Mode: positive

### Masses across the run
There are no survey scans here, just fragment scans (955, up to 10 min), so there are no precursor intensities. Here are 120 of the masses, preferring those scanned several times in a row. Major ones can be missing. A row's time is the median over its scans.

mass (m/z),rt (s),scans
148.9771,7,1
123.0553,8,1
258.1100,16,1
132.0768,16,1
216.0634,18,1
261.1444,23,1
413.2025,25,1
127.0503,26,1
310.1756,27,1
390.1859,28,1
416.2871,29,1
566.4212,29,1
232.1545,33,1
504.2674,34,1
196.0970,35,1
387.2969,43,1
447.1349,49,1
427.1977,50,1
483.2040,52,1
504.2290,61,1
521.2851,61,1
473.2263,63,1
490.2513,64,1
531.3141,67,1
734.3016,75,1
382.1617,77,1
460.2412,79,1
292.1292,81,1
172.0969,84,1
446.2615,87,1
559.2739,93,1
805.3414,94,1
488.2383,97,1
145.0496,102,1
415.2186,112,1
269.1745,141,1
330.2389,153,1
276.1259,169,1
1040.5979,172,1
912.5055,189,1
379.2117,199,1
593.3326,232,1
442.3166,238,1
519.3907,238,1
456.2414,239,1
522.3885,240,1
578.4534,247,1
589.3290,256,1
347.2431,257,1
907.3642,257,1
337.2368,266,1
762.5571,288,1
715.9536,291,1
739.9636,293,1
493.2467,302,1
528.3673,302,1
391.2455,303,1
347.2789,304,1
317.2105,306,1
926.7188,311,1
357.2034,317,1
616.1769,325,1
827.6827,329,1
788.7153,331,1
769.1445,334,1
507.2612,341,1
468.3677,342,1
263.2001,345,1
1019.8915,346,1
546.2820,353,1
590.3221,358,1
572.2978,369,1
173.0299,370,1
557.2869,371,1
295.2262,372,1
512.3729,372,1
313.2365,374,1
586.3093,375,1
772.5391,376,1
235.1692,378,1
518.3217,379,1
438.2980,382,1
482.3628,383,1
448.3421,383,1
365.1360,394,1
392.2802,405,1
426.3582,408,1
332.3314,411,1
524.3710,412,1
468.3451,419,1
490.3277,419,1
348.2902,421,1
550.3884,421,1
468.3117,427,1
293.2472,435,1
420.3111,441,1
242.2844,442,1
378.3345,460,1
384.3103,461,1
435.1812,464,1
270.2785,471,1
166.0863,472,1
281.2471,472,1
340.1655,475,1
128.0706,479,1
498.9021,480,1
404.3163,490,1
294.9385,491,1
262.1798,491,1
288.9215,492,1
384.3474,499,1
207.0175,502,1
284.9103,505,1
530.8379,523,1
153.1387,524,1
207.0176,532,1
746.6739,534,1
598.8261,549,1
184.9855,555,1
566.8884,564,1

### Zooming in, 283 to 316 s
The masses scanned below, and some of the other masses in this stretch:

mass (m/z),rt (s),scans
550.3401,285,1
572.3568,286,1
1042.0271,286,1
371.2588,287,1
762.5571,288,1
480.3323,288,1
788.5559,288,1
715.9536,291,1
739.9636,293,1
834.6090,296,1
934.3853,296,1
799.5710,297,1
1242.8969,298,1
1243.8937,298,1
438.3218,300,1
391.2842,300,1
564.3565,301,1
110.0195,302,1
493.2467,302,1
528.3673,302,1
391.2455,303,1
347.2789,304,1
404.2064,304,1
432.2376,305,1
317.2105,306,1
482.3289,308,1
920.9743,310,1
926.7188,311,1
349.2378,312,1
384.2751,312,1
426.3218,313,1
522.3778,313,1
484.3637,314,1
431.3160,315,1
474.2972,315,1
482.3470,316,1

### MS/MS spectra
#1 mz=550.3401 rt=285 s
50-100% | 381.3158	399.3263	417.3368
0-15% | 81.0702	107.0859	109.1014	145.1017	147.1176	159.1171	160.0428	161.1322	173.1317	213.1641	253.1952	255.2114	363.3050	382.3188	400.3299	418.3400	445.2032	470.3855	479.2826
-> Ion C27H52NO8S+, likely [M+NH4]+ of C27H48O8S; structure open.

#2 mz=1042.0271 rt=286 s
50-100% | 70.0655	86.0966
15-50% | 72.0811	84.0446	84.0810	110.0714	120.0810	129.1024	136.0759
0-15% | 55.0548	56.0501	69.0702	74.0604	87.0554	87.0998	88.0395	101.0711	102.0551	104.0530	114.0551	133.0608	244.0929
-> Fragments with one fitting formula: 120.0810 C8H10N+, 86.0966 C5H12N+, 84.0446 C4H6NO+, 72.0811 C4H10N+, 70.0655 C4H8N+. Possible markers: 120.0810 (phenylalanine immonium), 86.0966 (leucine or isoleucine immonium), 84.0446 (glutamate or glutamine fragment). No confident formula. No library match.

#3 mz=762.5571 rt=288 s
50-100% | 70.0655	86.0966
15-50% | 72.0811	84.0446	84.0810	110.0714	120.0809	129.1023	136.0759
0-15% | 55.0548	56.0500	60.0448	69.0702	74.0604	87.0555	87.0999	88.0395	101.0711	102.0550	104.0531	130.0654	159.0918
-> Fragments with one fitting formula: 120.0809 C8H10N+, 86.0966 C5H12N+, 84.0446 C4H6NO+, 72.0811 C4H10N+, 70.0655 C4H8N+. Possible markers: 120.0809 (phenylalanine immonium), 86.0966 (leucine or isoleucine immonium), 84.0446 (glutamate or glutamine fragment). No confident formula. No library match.

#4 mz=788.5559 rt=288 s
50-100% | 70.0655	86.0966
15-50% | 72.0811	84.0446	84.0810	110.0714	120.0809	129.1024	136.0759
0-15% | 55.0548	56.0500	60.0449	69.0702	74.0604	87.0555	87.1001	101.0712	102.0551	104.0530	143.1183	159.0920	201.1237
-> Fragments with one fitting formula: 120.0809 C8H10N+, 86.0966 C5H12N+, 84.0810 C5H10N+, 72.0811 C4H10N+, 70.0655 C4H8N+. Possible markers: 120.0809 (phenylalanine immonium), 86.0966 (leucine or isoleucine immonium), 84.0810 (lysine or pipecolate immonium). No confident formula. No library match.

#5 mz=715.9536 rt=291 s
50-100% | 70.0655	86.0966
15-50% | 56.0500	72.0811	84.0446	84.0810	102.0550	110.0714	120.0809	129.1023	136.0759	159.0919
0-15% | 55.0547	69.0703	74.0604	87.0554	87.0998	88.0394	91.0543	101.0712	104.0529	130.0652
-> Fragments with one fitting formula: 86.0966 C5H12N+, 84.0810 C5H10N+, 84.0446 C4H6NO+, 72.0811 C4H10N+, 70.0655 C4H8N+. Possible markers: 86.0966 (leucine or isoleucine immonium), 84.0810 (lysine or pipecolate immonium), 84.0446 (glutamate or glutamine fragment). No confident formula. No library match.

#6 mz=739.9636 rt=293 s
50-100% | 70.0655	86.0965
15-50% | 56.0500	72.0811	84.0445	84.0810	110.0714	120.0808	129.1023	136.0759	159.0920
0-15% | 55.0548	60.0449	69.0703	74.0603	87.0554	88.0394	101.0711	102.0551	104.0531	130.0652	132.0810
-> Fragments with one fitting formula: 86.0965 C5H12N+, 84.0810 C5H10N+, 84.0445 C4H6NO+, 72.0811 C4H10N+, 70.0655 C4H8N+. Possible markers: 86.0965 (leucine or isoleucine immonium), 84.0810 (lysine or pipecolate immonium), 84.0445 (glutamate or glutamine fragment). No confident formula. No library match.

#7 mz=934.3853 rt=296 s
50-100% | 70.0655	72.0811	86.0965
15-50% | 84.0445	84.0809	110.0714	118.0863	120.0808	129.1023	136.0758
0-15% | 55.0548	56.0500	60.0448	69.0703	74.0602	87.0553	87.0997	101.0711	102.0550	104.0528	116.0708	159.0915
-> Fragments with one fitting formula: 120.0808 C8H10N+, 86.0965 C5H12N+, 84.0809 C5H10N+, 72.0811 C4H10N+, 70.0655 C4H8N+. Possible markers: 120.0808 (phenylalanine immonium), 86.0965 (leucine or isoleucine immonium), 84.0809 (lysine or pipecolate immonium). No confident formula. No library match.

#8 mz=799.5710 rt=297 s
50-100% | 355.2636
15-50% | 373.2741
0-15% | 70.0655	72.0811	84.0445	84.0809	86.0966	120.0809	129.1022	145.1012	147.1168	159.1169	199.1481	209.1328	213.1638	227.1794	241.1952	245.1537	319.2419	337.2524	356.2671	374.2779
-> Best ion formula, uncertain: C48H79O9+. This ion alone may not settle the call.

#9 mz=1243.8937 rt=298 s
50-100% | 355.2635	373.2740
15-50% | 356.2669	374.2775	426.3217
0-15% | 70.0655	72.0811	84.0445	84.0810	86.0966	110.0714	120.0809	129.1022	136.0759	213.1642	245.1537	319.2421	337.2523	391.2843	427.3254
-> Fragments with one fitting formula: 86.0966 C5H12N+, 70.0655 C4H8N+. No confident formula. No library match.

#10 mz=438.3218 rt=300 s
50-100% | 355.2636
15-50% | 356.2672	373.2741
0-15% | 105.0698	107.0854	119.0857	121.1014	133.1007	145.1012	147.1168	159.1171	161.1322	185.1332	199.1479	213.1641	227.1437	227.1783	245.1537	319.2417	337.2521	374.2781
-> Best ion formula, uncertain: C25H44NO5+.

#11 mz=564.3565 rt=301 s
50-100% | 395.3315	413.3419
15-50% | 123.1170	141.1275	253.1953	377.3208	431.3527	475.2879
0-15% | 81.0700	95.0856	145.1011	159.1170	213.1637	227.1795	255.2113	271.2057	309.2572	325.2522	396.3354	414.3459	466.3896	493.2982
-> Ion C28H54NO8S+, likely [M+NH4]+ of C28H50O8S; structure open.

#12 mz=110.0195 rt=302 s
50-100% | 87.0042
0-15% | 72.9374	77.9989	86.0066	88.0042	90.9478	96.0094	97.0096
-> Likely inorganic or metal-containing ion. A better scan would help confirm this.

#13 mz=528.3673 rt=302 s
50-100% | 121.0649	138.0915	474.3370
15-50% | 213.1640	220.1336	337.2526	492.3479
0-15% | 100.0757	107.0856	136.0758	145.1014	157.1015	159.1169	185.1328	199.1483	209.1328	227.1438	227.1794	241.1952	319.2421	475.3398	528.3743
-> Ion C32H50NO5+, likely [M+H]+ of C32H49NO5; structure open. Class: Steroids and steroid derivatives.
Structure candidates for C32H49NO5 [M+H]+, most likely first:
CC(CCC(=O)NCCc1ccc(O)cc1)C1CCC2C3C(O)C(O)C4CC(O)CCC4(C)C3CCC12C (in silico), p=21%
none of these, p=79%

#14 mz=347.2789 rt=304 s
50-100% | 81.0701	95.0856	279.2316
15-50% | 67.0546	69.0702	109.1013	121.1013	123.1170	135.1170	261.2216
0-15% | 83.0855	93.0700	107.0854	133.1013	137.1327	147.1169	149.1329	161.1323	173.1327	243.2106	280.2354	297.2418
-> Ion C19H39O5+, likely [M+H]+ of C19H38O5; structure open. Class: Fatty Acyls.
Structure candidates for C19H38O5 [M+H]+, most likely first:
methyl 9,10,18-trihydroxyoctadecanoate, COC(=O)CCCCCCCC(O)C(O)CCCCCCCCO, p=4%
9,18-dihydroxy-10-methoxyoctadecanoic acid, COC(CCCCCCCCO)C(O)CCCCCCCC(=O)O, p=4%
10,18-dihydroxy-9-methoxyoctadecanoic acid, COC(CCCCCCCC(=O)O)C(O)CCCCCCCCO, p=4%
none of these, p=88%

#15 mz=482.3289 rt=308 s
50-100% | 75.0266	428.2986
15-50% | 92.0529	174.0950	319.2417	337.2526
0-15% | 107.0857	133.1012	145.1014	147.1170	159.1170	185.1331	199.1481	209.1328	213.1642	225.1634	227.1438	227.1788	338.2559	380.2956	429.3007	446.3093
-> Ion C27H48NO4S+, likely [M+H]+ of C27H47NO4S; structure open. Class: Steroids and steroid derivatives.
Structure candidates for C27H47NO4S [M+H]+, most likely first:
CSCCNC(=O)CCC(C)C1CCC2C3C(O)CC4CC(O)CCC4(C)C3CC(O)C12C, p=45%
CSCCNC(=O)CCC(C)C1CCC2C3C(O)C(O)C4CC(O)CCC4(C)C3CCC12C, p=14%
CSCCNC(=O)CCC(C)C1C(O)CC2C3C(O)CC4CC(O)CCC4(C)C3CCC21C (in silico), p=3%
none of these, p=38%

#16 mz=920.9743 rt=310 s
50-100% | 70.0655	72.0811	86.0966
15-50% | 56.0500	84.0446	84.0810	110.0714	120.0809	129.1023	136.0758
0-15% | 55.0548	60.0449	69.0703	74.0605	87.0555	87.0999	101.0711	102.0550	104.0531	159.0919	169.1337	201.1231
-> Fragments with one fitting formula: 120.0809 C8H10N+, 86.0966 C5H12N+, 84.0810 C5H10N+, 72.0811 C4H10N+, 70.0655 C4H8N+. Possible markers: 120.0809 (phenylalanine immonium), 86.0966 (leucine or isoleucine immonium), 84.0810 (lysine or pipecolate immonium). No confident formula. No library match.

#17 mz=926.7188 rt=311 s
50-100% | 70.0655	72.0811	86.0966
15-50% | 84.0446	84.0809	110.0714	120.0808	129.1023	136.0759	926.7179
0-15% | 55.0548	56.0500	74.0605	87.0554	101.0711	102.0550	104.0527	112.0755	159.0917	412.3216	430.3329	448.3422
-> Fragments with one fitting formula: 120.0808 C8H10N+, 86.0966 C5H12N+, 84.0809 C5H10N+, 72.0811 C4H10N+, 70.0655 C4H8N+. Possible markers: 120.0808 (phenylalanine immonium), 86.0966 (leucine or isoleucine immonium), 84.0809 (lysine or pipecolate immonium). No confident formula. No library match.

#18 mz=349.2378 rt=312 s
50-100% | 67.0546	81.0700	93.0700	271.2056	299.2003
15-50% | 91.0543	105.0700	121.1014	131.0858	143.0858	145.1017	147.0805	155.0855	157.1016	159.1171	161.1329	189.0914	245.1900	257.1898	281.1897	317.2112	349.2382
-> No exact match. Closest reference: Prostaglandin E2, CCCCCC(O)C=CC1C(O)CC(=O)C1CC=CCCCC(=O)O ([M+H-H2O]+ 335.2217), shifted by +14.0157 (+CH2). Ion formula C21H33O4+. Treat the relationship as a lead only.

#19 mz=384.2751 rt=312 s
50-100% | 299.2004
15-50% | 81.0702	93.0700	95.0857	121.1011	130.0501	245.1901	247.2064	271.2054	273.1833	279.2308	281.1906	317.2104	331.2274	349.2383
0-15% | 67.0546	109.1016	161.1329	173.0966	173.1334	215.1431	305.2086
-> Ion formula C21H38NO5+; adduct and structure open.

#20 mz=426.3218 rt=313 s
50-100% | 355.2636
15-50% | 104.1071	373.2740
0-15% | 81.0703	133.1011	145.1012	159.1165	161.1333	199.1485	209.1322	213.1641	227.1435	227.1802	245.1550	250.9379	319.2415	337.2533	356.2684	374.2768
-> Ion formula C24H44NO5+; adduct and structure open. Class: Steroids and steroid derivatives.

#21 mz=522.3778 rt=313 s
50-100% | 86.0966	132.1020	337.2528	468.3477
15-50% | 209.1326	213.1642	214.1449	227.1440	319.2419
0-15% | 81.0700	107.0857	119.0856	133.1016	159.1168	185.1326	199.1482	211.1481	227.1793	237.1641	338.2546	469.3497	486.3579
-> [M+H]+ of C30H51NO6: Leucocholic acid, CC(C)CC(NC(=O)CCC(C)C1CCC2C3C(O)CC4CC(O)CCC4(C)C3CC(O)C12C)C(=O)O, or an isomer much like it. Class: Steroids and steroid derivatives.
Structure candidates for C30H51NO6 [M+H]+, most likely first:
Leucocholic acid, CC(C)CC(NC(=O)CCC(C)C1CCC2C3C(O)CC4CC(O)CCC4(C)C3CC(O)C12C)C(=O)O, p=8%
Ile-CA, CCC(C)C(NC(=O)CCC(C)C1CCC2C3C(O)CC4CC(O)CCC4(C)C3CC(O)C12C)C(=O)O, p=6%
CC(CCC(=O)NCCCCCC(=O)O)C1CCC2C3C(O)CC4CC(O)CCC4(C)C3CC(O)C12C, p=6%
CCC(C)C(NC(=O)CCC(C)C1CCC2C3CC(O)C4CC(O)CCC4(C)C3CC(O)C12C)C(=O)O, p=3%
COC(=O)C(NC(=O)CCC(C)C1CCC2C3C(O)CC4CC(O)CCC4(C)C3CC(O)C12C)C(C)C, p=3%
none of these, p=74%

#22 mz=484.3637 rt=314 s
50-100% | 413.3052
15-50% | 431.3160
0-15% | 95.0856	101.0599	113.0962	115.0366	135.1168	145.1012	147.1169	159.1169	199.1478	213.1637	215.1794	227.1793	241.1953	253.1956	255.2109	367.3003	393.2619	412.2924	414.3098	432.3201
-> Level 3: related to the [M+NH4]+ ion of trihydroxycholestanoic acid, CC(CCCC(C)C1CCC2C3C(O)CC4CC(O)CCC4(C)C3CC(O)C12C)C(=O)O, with +O (+15.9949 Da). That gives C27H46O6 ([M+NH4]+). Most simply an extra oxygen (hydroxylated or oxidized form), position undetermined. The scaffold is a hypothesis.

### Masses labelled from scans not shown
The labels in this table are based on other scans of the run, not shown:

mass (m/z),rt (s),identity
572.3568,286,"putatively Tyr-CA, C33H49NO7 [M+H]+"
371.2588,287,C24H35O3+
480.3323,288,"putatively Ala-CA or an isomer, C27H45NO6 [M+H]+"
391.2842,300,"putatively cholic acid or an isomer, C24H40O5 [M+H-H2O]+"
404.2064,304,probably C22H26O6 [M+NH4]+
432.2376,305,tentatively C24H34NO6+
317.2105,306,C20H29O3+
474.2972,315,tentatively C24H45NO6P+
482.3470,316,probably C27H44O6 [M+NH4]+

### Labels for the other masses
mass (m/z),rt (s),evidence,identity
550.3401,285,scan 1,probably C27H48O8S [M+NH4]+
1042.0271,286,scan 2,unknown
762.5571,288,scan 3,unknown
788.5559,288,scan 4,unknown
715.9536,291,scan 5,unknown
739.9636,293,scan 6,unknown
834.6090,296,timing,probably [2M+NH4]+ of the molecule that gives 391.2842 (putatively cholic acid or an isomer)
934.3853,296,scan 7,unknown
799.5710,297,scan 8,tentatively C48H79O9+
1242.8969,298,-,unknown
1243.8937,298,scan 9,unknown
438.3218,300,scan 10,tentatively C25H44NO5+
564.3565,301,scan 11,probably C28H50O8S [M+NH4]+
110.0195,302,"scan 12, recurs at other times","probably an inorganic or metal-containing ion (perhaps background, or a peak's tail)"
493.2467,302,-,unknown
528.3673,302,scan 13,probably C32H49NO5 [M+H]+
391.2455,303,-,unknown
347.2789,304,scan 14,probably C19H38O5 [M+H]+
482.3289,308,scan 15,probably C27H47NO4S [M+H]+
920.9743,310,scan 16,unknown
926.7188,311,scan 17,unknown
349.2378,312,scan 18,C21H33O4+
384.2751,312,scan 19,C21H38NO5+
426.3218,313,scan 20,C24H44NO5+
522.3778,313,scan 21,"Leucocholic acid or an isomer, C30H51NO6 [M+H]+"
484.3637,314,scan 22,probably C27H46O6 [M+NH4]+
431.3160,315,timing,probably [M+H-2H2O]+ of the molecule that gives 484.3637 (C27H46O6)

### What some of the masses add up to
- At 300 s, 2 masses probably come from one molecule, putatively cholic acid or an isomer (C24H40O5): 391.2842 [M+H-H2O]+ and 834.6090 [2M+NH4]+.
- At 314 s, 2 masses probably come from one molecule, C27H46O6: 484.3637 [M+NH4]+ and 431.3160 [M+H-2H2O]+.